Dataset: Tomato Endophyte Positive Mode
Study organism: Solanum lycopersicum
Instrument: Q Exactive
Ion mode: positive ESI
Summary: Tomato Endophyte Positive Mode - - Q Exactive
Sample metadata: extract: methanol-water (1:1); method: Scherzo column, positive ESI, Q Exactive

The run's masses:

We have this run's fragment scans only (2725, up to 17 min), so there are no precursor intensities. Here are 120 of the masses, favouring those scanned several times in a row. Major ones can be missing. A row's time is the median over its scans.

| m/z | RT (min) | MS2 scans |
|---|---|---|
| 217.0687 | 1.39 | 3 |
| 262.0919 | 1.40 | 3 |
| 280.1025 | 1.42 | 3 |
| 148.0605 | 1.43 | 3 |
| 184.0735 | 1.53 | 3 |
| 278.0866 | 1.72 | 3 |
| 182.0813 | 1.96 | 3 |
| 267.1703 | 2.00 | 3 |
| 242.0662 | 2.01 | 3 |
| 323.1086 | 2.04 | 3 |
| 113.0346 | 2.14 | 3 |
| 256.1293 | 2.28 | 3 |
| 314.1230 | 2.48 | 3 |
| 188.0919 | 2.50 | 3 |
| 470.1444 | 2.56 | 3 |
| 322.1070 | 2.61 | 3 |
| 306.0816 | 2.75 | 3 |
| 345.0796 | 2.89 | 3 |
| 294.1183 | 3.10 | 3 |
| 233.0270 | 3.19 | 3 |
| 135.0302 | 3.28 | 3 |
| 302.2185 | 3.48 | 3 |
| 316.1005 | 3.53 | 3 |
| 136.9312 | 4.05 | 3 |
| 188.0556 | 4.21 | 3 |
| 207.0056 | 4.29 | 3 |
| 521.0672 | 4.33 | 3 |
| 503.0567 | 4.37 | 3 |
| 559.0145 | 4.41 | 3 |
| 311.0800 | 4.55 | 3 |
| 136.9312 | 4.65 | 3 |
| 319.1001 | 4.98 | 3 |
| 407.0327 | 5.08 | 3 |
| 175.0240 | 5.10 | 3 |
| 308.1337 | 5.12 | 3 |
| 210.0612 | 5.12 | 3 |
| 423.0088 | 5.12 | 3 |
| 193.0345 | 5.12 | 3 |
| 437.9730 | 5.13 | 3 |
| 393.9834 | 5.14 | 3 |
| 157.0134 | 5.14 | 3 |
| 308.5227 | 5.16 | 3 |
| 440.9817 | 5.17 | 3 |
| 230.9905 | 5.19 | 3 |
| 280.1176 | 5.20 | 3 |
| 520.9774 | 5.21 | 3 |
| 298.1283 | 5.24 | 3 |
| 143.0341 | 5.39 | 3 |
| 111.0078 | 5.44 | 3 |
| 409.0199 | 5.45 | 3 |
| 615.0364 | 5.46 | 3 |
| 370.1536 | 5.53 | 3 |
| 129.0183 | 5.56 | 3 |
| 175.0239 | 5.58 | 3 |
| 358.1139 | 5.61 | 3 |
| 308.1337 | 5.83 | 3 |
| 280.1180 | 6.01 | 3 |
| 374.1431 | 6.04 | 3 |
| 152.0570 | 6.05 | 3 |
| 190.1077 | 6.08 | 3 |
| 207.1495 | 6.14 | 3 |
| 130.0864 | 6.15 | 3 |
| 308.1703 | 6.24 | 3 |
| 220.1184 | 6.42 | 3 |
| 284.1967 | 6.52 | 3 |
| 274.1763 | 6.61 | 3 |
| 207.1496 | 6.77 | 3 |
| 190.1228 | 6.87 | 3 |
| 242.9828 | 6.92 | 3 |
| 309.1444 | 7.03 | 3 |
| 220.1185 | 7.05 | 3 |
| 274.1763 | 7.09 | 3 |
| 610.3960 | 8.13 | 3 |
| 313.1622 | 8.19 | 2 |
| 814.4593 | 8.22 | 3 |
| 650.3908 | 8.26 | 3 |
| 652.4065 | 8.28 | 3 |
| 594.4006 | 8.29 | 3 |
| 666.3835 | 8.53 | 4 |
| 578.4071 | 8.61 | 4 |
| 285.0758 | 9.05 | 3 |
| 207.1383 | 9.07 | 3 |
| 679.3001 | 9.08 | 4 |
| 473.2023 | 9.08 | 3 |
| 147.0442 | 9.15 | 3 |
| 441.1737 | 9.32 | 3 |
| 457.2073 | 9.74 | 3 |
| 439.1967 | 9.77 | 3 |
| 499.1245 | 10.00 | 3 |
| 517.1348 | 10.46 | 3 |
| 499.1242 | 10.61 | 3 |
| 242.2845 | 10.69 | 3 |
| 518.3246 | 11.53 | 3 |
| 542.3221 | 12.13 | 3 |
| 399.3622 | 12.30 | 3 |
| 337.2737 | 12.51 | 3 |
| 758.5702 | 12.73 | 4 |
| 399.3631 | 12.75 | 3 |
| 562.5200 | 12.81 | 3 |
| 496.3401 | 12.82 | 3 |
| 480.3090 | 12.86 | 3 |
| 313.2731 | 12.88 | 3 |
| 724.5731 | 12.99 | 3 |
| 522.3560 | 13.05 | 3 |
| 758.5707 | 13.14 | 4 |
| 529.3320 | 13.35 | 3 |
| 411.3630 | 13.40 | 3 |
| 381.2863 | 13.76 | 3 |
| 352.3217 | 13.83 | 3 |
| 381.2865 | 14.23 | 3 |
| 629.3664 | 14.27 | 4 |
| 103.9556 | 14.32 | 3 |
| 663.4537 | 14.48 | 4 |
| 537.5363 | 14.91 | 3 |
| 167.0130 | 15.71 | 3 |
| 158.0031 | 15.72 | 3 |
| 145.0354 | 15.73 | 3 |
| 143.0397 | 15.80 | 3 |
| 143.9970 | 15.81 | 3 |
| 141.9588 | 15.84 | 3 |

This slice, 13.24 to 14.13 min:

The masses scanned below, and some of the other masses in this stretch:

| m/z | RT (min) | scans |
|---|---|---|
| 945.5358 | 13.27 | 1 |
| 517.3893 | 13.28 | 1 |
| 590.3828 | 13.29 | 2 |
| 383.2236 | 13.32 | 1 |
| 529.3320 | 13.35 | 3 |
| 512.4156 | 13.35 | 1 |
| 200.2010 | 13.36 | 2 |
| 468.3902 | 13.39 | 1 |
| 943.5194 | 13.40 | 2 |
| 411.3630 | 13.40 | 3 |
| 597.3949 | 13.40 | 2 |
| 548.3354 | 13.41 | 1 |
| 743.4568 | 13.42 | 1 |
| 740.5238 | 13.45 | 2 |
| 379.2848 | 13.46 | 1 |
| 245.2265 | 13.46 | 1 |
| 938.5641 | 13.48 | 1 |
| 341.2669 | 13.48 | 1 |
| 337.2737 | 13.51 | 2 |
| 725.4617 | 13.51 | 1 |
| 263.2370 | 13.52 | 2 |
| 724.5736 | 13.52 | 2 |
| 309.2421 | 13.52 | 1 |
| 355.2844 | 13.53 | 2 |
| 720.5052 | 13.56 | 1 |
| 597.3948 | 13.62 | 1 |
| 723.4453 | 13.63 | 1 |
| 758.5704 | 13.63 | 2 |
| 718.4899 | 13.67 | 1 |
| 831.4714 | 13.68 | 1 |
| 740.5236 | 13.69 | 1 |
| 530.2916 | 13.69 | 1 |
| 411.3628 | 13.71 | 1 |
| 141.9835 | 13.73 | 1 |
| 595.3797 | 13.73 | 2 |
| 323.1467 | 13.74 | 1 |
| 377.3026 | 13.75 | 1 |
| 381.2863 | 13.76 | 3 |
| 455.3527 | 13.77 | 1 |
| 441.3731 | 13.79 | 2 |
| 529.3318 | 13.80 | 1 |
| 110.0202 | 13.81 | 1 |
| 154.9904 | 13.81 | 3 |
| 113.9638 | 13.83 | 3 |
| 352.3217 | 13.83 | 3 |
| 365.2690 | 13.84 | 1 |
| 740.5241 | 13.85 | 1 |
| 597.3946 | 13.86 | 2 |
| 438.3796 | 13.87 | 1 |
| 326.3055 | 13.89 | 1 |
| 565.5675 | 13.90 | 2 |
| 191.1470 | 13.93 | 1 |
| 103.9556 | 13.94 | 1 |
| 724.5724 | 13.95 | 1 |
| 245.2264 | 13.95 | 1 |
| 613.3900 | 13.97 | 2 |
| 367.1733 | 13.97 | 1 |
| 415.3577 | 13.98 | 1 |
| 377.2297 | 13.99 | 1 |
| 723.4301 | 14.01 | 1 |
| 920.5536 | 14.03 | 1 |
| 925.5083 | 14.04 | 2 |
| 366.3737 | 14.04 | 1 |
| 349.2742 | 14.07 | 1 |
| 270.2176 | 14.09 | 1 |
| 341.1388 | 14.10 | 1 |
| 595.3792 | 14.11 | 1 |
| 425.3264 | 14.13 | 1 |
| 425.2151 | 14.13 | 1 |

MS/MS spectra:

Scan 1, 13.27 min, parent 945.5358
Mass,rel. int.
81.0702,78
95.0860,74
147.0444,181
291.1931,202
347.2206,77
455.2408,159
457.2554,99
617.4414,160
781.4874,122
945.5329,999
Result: Fragments with one fitting formula: 95.0860 C7H11+, 81.0702 C6H9+. Formula: undetermined. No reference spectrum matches.

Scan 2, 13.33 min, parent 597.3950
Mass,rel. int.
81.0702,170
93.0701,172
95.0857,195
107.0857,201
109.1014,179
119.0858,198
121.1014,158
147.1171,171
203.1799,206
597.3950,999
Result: Tentative composition C40H53O4+.

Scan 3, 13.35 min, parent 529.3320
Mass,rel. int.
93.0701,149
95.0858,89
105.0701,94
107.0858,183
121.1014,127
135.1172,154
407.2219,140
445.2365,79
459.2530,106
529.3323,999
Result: Fragments with one fitting formula: 135.1172 C10H15+, 121.1014 C9H13+, 107.0858 C8H11+, 105.0701 C8H9+, 93.0701 C7H9+. Candidate ion formulas, none certain: C35H45O4+ 0.89. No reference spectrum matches.

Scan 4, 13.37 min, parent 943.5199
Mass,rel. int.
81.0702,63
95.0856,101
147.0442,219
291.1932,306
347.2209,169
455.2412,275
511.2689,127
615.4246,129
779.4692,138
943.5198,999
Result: Fragments with one fitting formula: 95.0856 C7H11+, 81.0702 C6H9+. Formula: undetermined. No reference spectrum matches.

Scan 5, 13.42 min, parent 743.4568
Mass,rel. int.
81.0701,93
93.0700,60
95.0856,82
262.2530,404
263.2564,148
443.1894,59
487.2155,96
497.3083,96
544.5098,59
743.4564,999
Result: Fragments with one fitting formula: 95.0856 C7H11+, 93.0700 C7H9+, 81.0701 C6H9+. Formula: undetermined. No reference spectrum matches.

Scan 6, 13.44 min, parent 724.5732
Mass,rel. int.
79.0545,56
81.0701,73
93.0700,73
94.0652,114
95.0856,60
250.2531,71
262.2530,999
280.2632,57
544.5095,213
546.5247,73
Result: Neutral losses: C6H12O6 to 544.5095. Peaks explained: 544.5095 C36H66NO2+, 262.2530 C18H32N+, 94.0652 C6H8N+. Probably HexCer 36:3;O2, C42H77NO8, as [M+H]+.

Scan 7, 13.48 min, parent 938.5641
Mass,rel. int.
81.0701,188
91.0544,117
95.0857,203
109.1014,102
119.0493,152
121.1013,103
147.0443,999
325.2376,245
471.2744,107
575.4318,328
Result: Fragments with one fitting formula: 121.1013 C9H13+, 109.1014 C8H13+, 95.0857 C7H11+, 91.0544 C7H7+, 81.0701 C6H9+. Formula: undetermined. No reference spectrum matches.

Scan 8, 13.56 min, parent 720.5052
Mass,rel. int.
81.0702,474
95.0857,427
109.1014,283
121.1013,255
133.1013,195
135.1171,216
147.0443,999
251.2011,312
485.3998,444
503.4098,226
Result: Tentative composition C41H70NO9+.

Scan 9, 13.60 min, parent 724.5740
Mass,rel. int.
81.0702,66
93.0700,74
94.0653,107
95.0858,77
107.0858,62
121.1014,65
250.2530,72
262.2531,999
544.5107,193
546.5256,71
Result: Neutral losses: C6H12O6 to 544.5107. Probably HexCer 36:3;O2, C42H77NO8, as [M+H]+.

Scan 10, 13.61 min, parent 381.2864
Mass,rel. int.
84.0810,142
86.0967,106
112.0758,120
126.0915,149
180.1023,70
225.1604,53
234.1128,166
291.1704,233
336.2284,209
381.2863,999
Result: Neutral losses: C2H7N to 336.2284. Fragments with one fitting formula: 126.0915 C7H12NO+, 112.0758 C6H10NO+, 86.0967 C5H12N+, 84.0810 C5H10N+. Commonly read as 86.0967 (leucine or isoleucine immonium), 84.0810 (lysine or pipecolate immonium), though other structures fit. Candidate ion formulas, none certain: C20H37N4O3+ 0.09. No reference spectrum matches.

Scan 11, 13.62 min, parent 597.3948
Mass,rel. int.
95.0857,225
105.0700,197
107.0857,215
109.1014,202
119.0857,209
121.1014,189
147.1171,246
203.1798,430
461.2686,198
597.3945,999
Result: Tentative composition C40H53O4+.

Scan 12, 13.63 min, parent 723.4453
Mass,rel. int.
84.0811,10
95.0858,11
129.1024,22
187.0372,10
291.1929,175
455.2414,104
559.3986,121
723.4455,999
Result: Fragments with one fitting formula: 129.1024 C6H13N2O+, 95.0858 C7H11+, 84.0811 C5H10N+. Formula: undetermined. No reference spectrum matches.

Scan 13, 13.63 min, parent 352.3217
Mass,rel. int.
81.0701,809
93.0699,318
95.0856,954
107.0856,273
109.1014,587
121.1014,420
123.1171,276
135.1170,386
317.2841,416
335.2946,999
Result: Neutral losses: NH3 to 335.2946, H2O + NH3 to 317.2841. Tentatively the lipid FA 22:3 (C22H38O2, [M+NH4]+).

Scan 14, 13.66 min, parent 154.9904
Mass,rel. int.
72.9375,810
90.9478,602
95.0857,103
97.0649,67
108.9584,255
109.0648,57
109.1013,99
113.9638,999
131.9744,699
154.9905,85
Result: Reads as inorganic or metal-containing ion.

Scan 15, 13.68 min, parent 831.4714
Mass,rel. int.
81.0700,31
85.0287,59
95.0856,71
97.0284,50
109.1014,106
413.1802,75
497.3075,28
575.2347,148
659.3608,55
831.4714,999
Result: Fragments with one fitting formula: 109.1014 C8H13+, 97.0284 C5H5O2+, 95.0856 C7H11+, 85.0287 C4H5O2+, 81.0700 C6H9+. Formula: undetermined. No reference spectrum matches.

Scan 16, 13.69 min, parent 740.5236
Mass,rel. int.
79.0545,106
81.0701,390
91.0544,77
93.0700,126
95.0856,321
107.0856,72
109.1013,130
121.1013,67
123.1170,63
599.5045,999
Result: Assigned ions: 599.5045 C39H67O4+, 109.1013 C8H13+, 95.0856 C7H11+, 81.0701 C6H9+. phosphatidylethanolamine; PE 36:4; C41H74NO8P; [M+H]+. Only the total of carbons and double bonds is known.

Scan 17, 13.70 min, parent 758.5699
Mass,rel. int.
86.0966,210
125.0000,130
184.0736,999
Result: Level 3: PC 34:2 | C42H80NO8P | [M+H]+.

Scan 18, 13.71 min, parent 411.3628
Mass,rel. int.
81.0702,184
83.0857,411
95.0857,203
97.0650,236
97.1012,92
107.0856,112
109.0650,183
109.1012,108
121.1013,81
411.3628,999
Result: Likely formula C29H46O ([M+H]+, ion C29H47O+). Class: Steroids and steroid derivatives.
Possible structures for C29H46O [M+H]+ (probability):
40% Stigmasta-4,6-dien-3-one, CCC(CCC(C)C1CCC2C3C=CC4=CC(=O)CCC4(C)C3CCC12C)C(C)C
6% Stigmasta-3,5-dien-7-one, CCC(CCC(C)C1CCC2C3C(=O)C=C4C=CCCC4(C)C3CCC12C)C(C)C
4% CCC(CCC(C)C1CCC2C3CC(=O)C4=CC=CCC4(C)C3CCC12C)C(C)C
50% something else

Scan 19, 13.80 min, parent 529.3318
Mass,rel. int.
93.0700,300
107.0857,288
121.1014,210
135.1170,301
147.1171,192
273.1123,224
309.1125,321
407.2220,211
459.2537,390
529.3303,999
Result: Fragments with one fitting formula: 147.1171 C11H15+, 135.1170 C10H15+, 121.1014 C9H13+, 107.0857 C8H11+, 93.0700 C7H9+. Candidate ion formulas, none certain: C35H45O4+ 0.73. Top candidate: [M+H]+ of C35H44O4. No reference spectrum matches.

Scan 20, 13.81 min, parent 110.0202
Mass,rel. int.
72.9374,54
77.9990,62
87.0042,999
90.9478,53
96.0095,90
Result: Reads as inorganic or metal-containing ion.

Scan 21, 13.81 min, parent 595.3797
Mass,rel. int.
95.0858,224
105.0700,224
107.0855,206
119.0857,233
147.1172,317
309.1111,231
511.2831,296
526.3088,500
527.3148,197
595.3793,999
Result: Fragments with one fitting formula: 147.1172 C11H15+, 119.0857 C9H11+, 107.0855 C8H11+, 105.0700 C8H9+, 95.0858 C7H11+. Candidate ion formulas, none certain: C40H51O4+ 0.41. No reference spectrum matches.

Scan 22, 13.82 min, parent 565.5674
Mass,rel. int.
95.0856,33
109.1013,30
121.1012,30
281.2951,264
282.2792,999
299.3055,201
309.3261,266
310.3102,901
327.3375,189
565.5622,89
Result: Assigned ions: 310.3102 C20H40NO+, 309.3261 C20H41N2+, 282.2792 C18H36NO+, 281.2951 C18H37N2+. [M+H]+ of C36H72N2O2; probably N-[2-(hexadecanoylamino)ethyl]octadecanamide, CCCCCCCCCCCCCCCCCC(=O)NCCNC(=O)CCCCCCCCCCCCCCC or a near isomer. Class: Fatty Acyls.

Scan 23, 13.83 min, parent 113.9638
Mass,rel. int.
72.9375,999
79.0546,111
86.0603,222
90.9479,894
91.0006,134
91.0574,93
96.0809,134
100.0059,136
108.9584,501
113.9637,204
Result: Probably not a sample metabolite as such: iron adduct ion, FeC2H4NO+.

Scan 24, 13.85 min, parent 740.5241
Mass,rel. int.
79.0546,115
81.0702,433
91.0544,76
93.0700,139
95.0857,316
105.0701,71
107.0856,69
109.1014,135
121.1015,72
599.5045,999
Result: Fragment formulas: 599.5045 C39H67O4+, 95.0857 C7H11+, 81.0702 C6H9+. Fragments are those of a phosphatidylethanolamine. Mass fits PE 36:4, C41H74NO8P, as [M+H]+. Only the total of carbons and double bonds is known.

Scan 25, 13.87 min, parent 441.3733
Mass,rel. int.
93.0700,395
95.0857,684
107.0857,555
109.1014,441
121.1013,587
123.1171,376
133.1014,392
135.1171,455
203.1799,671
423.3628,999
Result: Fragment formulas: 423.3628 C30H47O+, 203.1799 C15H23+, 135.1171 C10H15+, 121.1013 C9H13+, 107.0857 C8H11+, 95.0857 C7H11+. Composition C30H49O2+; not identified further.

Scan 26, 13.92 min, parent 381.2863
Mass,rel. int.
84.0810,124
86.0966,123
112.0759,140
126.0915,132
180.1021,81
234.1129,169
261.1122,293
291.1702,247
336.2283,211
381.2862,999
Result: Neutral losses: C2H7N to 336.2283. Tentative composition C20H37N4O3+. This scan alone may not settle the call.
Possible structures for C20H36N4O3 [M+H]+ (probability):
25% CCCCN1C(=O)C(CC(=O)NCCCN(C)C)CC(C(=O)N(C)C)=C1C
75% something else

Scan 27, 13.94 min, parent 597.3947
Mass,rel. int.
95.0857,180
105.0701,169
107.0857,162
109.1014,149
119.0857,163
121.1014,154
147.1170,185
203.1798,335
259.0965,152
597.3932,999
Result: Tentative composition C40H53O4+.

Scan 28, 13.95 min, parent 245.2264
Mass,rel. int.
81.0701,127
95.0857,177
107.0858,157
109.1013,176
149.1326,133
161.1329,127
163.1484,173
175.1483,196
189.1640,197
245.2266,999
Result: Level 4: C18H29+.

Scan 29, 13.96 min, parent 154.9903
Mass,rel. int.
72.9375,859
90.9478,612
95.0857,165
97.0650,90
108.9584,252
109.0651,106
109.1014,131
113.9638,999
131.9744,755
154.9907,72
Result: Reads as inorganic or metal-containing ion.

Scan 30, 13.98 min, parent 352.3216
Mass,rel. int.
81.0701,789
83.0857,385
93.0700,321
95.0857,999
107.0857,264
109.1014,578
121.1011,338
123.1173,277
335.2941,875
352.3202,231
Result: Neutral losses: NH3 to 335.2941. Tentatively the lipid FA 22:3 (C22H38O2, [M+NH4]+).

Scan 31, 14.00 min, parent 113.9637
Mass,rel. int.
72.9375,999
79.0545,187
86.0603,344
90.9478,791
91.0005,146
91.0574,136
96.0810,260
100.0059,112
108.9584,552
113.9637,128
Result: Probably not a sample metabolite as such: iron adduct ion, FeC2H4NO+.

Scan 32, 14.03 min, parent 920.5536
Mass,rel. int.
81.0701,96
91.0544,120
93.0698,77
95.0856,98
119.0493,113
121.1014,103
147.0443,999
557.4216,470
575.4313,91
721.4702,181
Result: Fragments with one fitting formula: 121.1014 C9H13+, 95.0856 C7H11+, 93.0698 C7H9+, 91.0544 C7H7+, 81.0701 C6H9+. Formula: undetermined. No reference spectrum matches.

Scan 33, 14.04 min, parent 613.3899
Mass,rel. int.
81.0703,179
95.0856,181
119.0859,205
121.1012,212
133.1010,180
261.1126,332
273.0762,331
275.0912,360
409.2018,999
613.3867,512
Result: Formula only (level 4): C40H52O5, [M+H]+.

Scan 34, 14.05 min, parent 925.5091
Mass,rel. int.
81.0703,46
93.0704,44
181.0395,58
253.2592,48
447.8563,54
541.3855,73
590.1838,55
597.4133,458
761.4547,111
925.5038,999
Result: Fragments with one fitting formula: 93.0704 C7H9+, 81.0703 C6H9+. Formula: undetermined. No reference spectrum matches.

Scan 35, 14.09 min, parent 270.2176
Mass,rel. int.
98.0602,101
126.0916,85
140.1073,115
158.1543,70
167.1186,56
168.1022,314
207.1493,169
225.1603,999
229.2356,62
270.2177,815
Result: Assigned product ions: 225.1603 C12H21N2O2+, 207.1493 C12H19N2O+, 168.1022 C9H14NO2+. Likely formula C14H27N3O2 ([M+H]+, ion C14H28N3O2+).

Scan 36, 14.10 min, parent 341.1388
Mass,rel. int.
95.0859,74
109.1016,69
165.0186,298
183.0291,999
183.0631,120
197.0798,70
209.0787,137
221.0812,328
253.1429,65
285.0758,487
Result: Neutral losses: C4H8 to 285.0758. Likely formula C20H20O5 ([M+H]+, ion C20H21O5+).
Possible structures for C20H20O5 [M+H]+ (probability):
22% 6-Prenylnaringenin, CC(C)=CCc1c(O)cc2c(c1O)C(=O)CC(c1ccc(O)cc1)O2
19% 8-Prenylnaringenin, CC(C)=CCc1c(O)cc(O)c2c1OC(c1ccc(O)cc1)CC2=O
59% something else

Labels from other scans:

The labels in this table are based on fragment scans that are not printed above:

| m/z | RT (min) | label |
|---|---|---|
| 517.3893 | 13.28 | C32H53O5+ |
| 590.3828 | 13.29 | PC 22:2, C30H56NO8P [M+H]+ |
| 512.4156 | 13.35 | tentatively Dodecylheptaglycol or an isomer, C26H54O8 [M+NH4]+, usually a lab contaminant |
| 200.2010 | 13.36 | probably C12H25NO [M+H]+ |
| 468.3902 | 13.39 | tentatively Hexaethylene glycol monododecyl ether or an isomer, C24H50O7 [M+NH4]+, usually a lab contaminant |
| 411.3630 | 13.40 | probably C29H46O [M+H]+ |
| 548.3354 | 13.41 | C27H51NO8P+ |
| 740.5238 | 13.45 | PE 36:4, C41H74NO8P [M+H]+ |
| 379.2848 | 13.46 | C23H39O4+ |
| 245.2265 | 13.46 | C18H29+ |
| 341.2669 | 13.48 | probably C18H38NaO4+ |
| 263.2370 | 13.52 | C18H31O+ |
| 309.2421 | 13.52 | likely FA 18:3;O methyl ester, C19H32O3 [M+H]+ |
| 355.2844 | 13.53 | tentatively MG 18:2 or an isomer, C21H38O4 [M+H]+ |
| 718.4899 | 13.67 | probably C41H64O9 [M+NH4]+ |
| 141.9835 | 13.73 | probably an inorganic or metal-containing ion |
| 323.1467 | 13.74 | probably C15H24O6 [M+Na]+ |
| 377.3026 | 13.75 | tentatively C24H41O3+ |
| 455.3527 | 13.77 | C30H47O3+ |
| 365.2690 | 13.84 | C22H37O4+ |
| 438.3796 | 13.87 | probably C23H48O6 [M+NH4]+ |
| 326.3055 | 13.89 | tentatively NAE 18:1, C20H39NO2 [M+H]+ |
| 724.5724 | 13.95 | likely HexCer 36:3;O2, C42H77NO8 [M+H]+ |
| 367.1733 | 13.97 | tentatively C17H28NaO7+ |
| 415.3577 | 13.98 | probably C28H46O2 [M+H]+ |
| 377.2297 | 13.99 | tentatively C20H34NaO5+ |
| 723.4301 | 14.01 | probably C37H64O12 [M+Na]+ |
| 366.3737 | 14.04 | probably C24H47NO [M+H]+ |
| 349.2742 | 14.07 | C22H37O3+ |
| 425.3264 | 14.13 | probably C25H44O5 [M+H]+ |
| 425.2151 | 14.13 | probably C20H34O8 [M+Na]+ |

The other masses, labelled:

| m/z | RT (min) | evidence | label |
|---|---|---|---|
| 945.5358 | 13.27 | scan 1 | unassigned |
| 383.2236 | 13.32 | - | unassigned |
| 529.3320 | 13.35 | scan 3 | unassigned |
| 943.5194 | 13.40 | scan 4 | unassigned |
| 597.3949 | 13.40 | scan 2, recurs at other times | tentatively C40H53O4+ (perhaps background, or a peak's tail) |
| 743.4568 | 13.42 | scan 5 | unassigned |
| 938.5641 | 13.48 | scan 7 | unassigned |
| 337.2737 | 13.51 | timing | probably [M+H-H2O]+ of the molecule that gives 355.2844 (tentatively MG 18:2 or an isomer) |
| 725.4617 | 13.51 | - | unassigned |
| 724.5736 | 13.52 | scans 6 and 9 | likely HexCer 36:3;O2, C42H77NO8 [M+H]+ |
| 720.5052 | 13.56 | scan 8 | tentatively C41H70NO9+ |
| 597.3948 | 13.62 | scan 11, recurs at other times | tentatively C40H53O4+ (perhaps background, or a peak's tail) |
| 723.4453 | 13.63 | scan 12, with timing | probably [M+Na]+ of the molecule that gives 718.4899 (C41H64O9) |
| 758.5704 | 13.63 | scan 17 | PC 34:2, C42H80NO8P [M+H]+ |
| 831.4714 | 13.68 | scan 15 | unassigned |
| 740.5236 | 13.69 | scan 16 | PE 36:4, C41H74NO8P [M+H]+ |
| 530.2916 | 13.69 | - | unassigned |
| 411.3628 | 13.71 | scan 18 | probably C29H46O [M+H]+ |
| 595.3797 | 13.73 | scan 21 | unassigned |
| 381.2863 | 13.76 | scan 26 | tentatively C20H37N4O3+ |
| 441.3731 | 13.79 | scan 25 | C30H49O2+ |
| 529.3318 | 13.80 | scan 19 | unassigned |
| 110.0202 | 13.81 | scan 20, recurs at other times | probably an inorganic or metal-containing ion (perhaps background, or a peak's tail) |
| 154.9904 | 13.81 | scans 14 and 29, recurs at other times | probably an inorganic or metal-containing ion (perhaps background, or a peak's tail) |
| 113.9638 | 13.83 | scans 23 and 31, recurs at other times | probably an iron adduct ion (perhaps background, or a peak's tail) |
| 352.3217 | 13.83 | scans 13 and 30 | tentatively FA 22:3, C22H38O2 [M+NH4]+ |
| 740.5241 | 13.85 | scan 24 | PE 36:4, C41H74NO8P [M+H]+ |
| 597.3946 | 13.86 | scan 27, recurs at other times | tentatively C40H53O4+ (perhaps background, or a peak's tail) |
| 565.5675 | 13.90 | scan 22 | likely N-[2-(hexadecanoylamino)ethyl]octadecanamide or an isomer, C36H72N2O2 [M+H]+, usually a lab contaminant |
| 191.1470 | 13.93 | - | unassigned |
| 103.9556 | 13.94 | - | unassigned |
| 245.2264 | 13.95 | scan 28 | C18H29+ |
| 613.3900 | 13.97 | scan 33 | probably C40H52O5 [M+H]+ |
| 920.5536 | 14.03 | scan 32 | unassigned |
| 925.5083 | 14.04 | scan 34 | unassigned |
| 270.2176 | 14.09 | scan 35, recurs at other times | probably C14H27N3O2 [M+H]+ (perhaps background, or a peak's tail) |
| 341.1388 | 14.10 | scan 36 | probably C20H20O5 [M+H]+ |
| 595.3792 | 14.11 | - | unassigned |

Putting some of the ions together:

- At 13.53 min, 2 masses probably come from one molecule, tentatively MG 18:2 or an isomer (C21H38O4): 355.2844 [M+H]+ and 337.2737 [M+H-H2O]+.
- At 13.67 min, 2 masses probably come from one molecule, C41H64O9: 718.4899 [M+NH4]+ and 723.4453 [M+Na]+.